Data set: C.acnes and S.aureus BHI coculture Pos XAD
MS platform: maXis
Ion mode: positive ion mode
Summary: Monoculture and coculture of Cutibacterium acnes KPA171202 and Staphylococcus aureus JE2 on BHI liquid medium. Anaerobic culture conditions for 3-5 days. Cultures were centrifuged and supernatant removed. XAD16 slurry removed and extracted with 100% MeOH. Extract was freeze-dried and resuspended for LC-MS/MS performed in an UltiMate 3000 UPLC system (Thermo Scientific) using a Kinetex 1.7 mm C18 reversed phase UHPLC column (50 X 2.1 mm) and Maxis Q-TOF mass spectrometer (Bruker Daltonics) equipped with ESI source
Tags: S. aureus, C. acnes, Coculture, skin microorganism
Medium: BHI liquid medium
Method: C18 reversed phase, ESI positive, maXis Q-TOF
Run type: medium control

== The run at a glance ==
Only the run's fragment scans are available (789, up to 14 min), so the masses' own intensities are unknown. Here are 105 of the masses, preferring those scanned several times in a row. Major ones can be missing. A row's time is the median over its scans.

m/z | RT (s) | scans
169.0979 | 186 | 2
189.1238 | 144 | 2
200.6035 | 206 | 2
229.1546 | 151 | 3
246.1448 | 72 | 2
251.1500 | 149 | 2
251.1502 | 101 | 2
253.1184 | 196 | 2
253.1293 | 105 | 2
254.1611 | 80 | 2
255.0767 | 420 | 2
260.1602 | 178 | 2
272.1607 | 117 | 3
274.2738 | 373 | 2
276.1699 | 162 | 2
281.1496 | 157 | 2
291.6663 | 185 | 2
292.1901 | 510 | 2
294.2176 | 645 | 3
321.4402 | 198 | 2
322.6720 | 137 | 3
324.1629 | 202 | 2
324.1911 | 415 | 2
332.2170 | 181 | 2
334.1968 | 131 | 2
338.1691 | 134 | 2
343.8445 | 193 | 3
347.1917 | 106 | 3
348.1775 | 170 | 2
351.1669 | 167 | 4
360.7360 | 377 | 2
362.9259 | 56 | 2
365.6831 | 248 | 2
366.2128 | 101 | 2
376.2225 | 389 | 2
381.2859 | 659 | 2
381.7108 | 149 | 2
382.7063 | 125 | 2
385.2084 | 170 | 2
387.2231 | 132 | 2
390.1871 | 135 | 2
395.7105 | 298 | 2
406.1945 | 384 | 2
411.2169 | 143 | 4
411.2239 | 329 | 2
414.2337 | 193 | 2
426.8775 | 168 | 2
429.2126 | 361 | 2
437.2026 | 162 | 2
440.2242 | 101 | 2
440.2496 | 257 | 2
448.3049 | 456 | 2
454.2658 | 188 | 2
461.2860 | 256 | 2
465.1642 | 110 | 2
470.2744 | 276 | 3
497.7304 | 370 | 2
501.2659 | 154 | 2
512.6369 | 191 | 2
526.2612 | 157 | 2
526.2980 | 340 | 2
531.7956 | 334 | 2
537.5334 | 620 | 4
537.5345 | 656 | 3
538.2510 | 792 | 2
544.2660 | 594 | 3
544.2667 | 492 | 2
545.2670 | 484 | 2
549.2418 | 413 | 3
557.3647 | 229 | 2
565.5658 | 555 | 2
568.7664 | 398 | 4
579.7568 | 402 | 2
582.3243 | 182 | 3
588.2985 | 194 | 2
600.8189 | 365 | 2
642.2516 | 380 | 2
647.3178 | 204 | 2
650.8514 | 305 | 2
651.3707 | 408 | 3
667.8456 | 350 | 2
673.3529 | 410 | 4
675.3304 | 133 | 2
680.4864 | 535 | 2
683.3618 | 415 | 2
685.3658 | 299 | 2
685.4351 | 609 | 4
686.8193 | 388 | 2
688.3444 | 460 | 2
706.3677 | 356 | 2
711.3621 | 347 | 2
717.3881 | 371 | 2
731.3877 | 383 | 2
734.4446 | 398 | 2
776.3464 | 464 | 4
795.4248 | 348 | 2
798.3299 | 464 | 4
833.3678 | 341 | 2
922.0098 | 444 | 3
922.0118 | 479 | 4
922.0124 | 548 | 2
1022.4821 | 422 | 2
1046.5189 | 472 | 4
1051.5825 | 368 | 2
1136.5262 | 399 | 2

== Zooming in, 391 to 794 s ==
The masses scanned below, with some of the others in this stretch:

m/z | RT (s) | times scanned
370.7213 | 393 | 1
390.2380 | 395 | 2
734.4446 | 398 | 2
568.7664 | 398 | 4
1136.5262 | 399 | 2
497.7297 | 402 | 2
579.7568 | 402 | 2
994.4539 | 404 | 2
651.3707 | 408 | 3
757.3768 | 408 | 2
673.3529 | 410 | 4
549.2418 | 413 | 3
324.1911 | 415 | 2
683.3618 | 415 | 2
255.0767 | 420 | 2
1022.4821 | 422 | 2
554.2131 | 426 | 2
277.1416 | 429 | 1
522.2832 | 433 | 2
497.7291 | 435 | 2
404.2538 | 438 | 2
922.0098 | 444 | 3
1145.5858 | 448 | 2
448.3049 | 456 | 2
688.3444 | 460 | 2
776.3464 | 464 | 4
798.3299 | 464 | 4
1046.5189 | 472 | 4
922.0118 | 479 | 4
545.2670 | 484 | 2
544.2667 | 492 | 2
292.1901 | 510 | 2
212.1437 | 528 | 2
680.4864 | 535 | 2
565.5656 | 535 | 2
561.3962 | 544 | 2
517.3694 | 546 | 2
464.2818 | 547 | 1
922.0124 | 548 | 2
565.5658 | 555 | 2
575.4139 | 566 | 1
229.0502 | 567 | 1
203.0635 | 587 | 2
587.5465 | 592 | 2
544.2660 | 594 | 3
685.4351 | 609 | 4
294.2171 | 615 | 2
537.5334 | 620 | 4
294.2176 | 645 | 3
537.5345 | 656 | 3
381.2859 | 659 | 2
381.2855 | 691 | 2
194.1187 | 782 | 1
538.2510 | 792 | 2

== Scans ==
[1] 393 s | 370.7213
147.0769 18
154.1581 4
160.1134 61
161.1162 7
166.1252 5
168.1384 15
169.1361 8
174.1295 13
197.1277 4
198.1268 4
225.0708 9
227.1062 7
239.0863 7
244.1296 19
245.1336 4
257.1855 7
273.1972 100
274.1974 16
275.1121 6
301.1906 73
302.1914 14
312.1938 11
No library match. Formula: undetermined. By mass alone: 160.1134 C11H14N+, 147.0769 C5H11N2O3+.

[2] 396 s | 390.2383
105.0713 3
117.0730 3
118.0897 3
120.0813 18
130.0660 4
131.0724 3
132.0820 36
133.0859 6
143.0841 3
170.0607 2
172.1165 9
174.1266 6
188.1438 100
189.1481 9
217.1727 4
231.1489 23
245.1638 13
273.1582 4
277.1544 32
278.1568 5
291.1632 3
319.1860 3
Best ion formula, uncertain: C21H32N3O4+.
Peak assignments:
m/z 120.0813 C8H10N+
m/z 130.0660 C9H8N+
m/z 132.0820 C9H10N+
m/z 188.1438 C13H18N+
m/z 231.1489 C14H19N2O+
m/z 277.1544 C15H21N2O3+

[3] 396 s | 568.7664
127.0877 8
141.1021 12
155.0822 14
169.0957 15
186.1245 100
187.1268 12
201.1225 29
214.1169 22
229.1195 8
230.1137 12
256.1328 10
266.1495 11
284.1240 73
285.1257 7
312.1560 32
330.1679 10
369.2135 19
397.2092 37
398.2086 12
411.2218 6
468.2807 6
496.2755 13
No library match. Formula: undetermined. By mass alone: 155.0822 C7H11N2O2+, 127.0877 C6H11N2O+.

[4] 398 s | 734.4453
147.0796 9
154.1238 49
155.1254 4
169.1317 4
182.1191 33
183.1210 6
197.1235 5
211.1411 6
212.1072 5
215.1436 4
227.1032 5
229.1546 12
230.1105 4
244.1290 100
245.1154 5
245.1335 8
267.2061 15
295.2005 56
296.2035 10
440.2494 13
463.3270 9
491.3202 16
Ion C36H60N7O9+, likely [M+H]+ of C36H59N7O9; structure open.
Peak assignments:
m/z 154.1238 C9H16NO+
m/z 182.1191 C10H16NO2+
m/z 211.1411 C6H19N4O4+
m/z 212.1072 C14H14NO+
m/z 215.1436 C15H19O+
m/z 227.1032 C10H15N2O4+
m/z 229.1546 C11H21N2O3+
m/z 245.1154 C11H13N6O+
m/z 267.2061 C13H25N5O+•
m/z 491.3202 C21H43N6O7+

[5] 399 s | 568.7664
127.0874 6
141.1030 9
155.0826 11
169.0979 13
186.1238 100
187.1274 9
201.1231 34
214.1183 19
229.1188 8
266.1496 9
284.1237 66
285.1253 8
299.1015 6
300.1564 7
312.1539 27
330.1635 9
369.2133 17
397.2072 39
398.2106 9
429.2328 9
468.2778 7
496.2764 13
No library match. Formula: undetermined. By mass alone: 169.0979 C8H13N2O2+, 141.1030 C7H13N2O+, 127.0874 C6H11N2O+.

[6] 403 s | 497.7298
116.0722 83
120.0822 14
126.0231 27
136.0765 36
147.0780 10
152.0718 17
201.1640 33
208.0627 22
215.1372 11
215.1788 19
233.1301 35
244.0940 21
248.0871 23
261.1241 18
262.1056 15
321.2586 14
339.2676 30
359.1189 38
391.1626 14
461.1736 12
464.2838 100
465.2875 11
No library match. Formula: undetermined. By mass alone: 152.0718 C8H10NO2+, 136.0765 C8H10NO+.

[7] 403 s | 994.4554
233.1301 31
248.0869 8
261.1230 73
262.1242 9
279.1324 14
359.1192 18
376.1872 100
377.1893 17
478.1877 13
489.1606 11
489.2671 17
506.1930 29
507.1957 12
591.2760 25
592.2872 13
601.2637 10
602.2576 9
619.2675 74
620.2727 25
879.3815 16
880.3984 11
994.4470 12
Best ion formula, uncertain: C47H64N9O15+.
Peak assignments:
m/z 233.1301 C13H17N2O2+
m/z 279.1324 C10H15N8O2+
m/z 879.3815 C43H55N6O14+
m/z 994.4470 C47H64N9O15+ precursor

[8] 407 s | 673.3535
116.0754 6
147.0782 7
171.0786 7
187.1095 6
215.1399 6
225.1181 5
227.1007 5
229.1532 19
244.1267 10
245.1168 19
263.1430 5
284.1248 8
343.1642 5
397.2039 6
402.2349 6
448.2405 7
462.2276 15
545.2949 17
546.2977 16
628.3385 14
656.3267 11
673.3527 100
Ion C31H50N6NaO9+, likely [M+Na]+ of C31H50N6O9; structure open. A better scan would help confirm this.
Peak assignments:
m/z 147.0782 C8H12NaO+
m/z 171.0786 C10H12NaO+
m/z 187.1095 C11H16NaO+
m/z 215.1399 C10H19N2O3+
m/z 227.1007 C8H16N2NaO4+
m/z 229.1532 C9H22N2NaO3+
m/z 263.1430 C19H19O+
m/z 284.1248 C12H18N3O5+
m/z 656.3267 C31H47N5NaO9+
m/z 673.3527 C31H50N6NaO9+ precursor

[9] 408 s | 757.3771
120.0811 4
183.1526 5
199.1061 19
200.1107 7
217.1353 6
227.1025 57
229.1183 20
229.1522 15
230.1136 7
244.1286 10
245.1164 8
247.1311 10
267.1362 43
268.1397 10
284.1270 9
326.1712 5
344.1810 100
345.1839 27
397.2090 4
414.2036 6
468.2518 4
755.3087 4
Best ion formula, uncertain: C37H53N6O11+.
Peak assignments:
m/z 199.1061 C7H13N5O2+•
m/z 217.1353 C13H17N2O+
m/z 229.1183 C10H17N2O4+
m/z 230.1136 C9H16N3O4+
m/z 244.1286 C8H16N6O3+•
m/z 245.1164 C11H13N6O+
m/z 247.1311 C11H15N6O+
m/z 326.1712 C15H24N3O5+
m/z 414.2036 C22H28N3O5+
m/z 468.2518 C26H34N3O5+

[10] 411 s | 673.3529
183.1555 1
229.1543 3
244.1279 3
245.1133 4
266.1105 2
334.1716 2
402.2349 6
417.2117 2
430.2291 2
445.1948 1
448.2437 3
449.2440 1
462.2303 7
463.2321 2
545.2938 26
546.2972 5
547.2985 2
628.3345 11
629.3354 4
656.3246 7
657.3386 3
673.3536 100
Ion C31H50N6NaO9+, likely [M+Na]+ of C31H50N6O9; structure open.
Peak assignments:
m/z 244.1279 C8H19N3NaO4+
m/z 266.1105 C7H16N5O6+
m/z 449.2440 C25H34N2NaO4+
m/z 462.2303 C28H32NO5+
m/z 628.3345 C30H47N5NaO8+
m/z 657.3386 C31H48N5NaO9+•
m/z 673.3536 C31H50N6NaO9+ precursor

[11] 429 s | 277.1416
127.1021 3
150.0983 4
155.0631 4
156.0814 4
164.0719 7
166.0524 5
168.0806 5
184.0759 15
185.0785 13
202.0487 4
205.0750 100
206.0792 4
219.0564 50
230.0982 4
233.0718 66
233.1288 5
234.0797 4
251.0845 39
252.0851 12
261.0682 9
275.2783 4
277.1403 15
Best ion formula, uncertain: C14H22NaO4+. This ion alone may not settle the call. Some main peaks are unassigned, so the spectrum may be mixed.

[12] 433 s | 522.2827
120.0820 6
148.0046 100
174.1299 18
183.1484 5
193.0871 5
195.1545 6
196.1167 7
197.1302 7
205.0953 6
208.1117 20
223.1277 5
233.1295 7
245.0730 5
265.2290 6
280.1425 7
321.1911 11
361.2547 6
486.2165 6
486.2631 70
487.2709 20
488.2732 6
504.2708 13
[M+Na]+ of C26H45NO6S; a weak lead is Taurodeoxycholic acid, CC(CCC(=O)NCCS(=O)(=O)O)C1CCC2C3CCC4CC(O)CCC4(C)C3CC(O)C12C or something close to it.

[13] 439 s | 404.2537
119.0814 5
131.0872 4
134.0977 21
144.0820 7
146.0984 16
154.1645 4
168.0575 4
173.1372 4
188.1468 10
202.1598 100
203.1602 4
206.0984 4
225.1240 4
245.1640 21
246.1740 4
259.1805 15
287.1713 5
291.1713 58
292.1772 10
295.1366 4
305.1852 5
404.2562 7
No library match. Formula: undetermined. By mass alone: 144.0820 C10H10N+, 134.0977 C9H12N+.

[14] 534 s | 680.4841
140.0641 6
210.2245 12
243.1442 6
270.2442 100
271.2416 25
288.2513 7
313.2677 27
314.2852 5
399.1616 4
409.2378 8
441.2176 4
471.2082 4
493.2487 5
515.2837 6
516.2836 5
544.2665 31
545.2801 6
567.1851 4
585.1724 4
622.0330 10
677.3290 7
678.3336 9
Best ion formula, uncertain: C35H71NO9P+.
Peak assignments:
m/z 270.2442 C16H32NO2+
m/z 271.2416 C20H31+
m/z 314.2852 C22H36N+
m/z 409.2378 C19H38O7P+

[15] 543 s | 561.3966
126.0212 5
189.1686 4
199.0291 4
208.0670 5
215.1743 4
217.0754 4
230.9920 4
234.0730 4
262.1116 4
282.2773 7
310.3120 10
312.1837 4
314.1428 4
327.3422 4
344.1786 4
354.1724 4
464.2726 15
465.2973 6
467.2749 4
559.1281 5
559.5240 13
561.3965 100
Best ion formula, uncertain: C28H58NaO9+. This ion alone may not settle the call.

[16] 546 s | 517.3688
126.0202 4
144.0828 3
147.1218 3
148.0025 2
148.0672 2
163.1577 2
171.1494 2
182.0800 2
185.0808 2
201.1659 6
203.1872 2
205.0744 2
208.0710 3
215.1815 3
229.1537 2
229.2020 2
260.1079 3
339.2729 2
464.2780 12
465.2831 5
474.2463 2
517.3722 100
Best ion formula, uncertain: C26H54NaO8+. This ion alone may not settle the call.

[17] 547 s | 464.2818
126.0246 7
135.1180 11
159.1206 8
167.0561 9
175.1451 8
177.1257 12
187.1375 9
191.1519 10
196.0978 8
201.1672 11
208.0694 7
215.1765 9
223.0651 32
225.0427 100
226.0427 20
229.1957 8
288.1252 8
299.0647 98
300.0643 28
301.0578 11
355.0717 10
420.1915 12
Best ion formula, uncertain: C26H42NO4S+.

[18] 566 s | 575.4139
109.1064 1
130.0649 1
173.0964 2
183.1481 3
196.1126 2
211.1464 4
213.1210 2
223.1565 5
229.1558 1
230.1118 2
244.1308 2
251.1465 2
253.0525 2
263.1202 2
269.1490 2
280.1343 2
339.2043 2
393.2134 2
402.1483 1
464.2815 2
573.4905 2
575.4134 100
Best ion formula, uncertain: C29H60NaO9+. This ion alone may not settle the call.

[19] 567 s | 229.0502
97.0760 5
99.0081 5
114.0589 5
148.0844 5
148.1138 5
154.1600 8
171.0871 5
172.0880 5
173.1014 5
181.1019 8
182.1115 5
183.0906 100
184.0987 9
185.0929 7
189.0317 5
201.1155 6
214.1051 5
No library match. Formula: undetermined.

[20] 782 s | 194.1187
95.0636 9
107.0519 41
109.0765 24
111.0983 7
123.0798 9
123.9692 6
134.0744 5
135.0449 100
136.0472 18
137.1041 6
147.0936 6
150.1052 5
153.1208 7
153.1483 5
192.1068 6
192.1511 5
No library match. Formula: undetermined. Precursor loses C3H9N to 135.0449.

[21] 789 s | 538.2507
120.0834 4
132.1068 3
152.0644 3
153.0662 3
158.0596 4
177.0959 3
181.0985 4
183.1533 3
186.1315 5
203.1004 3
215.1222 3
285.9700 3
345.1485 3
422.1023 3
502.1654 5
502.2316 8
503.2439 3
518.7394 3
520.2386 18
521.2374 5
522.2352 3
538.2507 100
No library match. Formula: undetermined. Precursor loses 2 H2O to 502.2316.

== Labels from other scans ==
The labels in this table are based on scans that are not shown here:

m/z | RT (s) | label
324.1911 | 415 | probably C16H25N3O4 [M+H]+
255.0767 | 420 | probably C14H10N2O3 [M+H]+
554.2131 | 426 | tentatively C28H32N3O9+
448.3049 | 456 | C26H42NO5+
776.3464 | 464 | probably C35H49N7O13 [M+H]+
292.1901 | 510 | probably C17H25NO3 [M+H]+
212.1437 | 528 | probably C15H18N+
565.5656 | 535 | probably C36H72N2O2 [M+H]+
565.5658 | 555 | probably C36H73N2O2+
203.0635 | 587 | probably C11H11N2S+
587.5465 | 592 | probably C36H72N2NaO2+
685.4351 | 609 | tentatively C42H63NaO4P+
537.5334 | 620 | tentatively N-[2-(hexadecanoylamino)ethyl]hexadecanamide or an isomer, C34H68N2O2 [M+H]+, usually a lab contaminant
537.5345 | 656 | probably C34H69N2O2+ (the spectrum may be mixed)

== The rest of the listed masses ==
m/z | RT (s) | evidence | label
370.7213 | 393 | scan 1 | unknown
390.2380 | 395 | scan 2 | tentatively C21H32N3O4+
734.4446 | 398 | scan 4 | probably C36H59N7O9 [M+H]+
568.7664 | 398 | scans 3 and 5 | unknown
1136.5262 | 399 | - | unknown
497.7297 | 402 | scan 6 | unknown
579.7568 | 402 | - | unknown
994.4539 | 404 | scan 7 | tentatively C47H64N9O15+
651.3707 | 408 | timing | probably [M+H]+ of the molecule that gives 673.3529 (C31H50N6O9)
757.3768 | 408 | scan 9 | tentatively C37H53N6O11+
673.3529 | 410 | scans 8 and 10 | probably C31H50N6O9 [M+Na]+
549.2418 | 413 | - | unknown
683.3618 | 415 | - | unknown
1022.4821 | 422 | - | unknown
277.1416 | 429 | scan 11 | tentatively C14H22NaO4+ (the spectrum may be mixed)
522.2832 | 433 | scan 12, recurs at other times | tentatively Taurodeoxycholic acid or an isomer, C26H45NO6S [M+Na]+ (perhaps background, or a peak's tail)
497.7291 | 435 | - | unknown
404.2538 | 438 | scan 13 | unknown
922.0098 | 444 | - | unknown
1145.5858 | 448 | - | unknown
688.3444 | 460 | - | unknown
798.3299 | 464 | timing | probably [M+Na]+ of the molecule that gives 776.3464 (C35H49N7O13)
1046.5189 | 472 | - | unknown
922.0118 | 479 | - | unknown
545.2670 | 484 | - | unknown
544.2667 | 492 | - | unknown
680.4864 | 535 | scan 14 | tentatively C35H71NO9P+
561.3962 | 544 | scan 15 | tentatively C28H58NaO9+
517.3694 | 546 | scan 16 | tentatively C26H54NaO8+
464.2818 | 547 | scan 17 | tentatively C26H42NO4S+
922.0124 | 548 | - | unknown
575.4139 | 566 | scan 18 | tentatively C29H60NaO9+
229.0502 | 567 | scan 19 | unknown
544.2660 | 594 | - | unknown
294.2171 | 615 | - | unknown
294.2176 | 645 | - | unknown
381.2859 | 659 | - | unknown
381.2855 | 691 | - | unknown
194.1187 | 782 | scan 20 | unknown
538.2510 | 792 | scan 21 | unknown

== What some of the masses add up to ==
- At 410 s, 2 masses probably come from one molecule, C31H50N6O9: 673.3529 [M+Na]+ and 651.3707 [M+H]+.
- At 464 s, 2 masses probably come from one molecule, C35H49N7O13: 776.3464 [M+H]+ and 798.3299 [M+Na]+.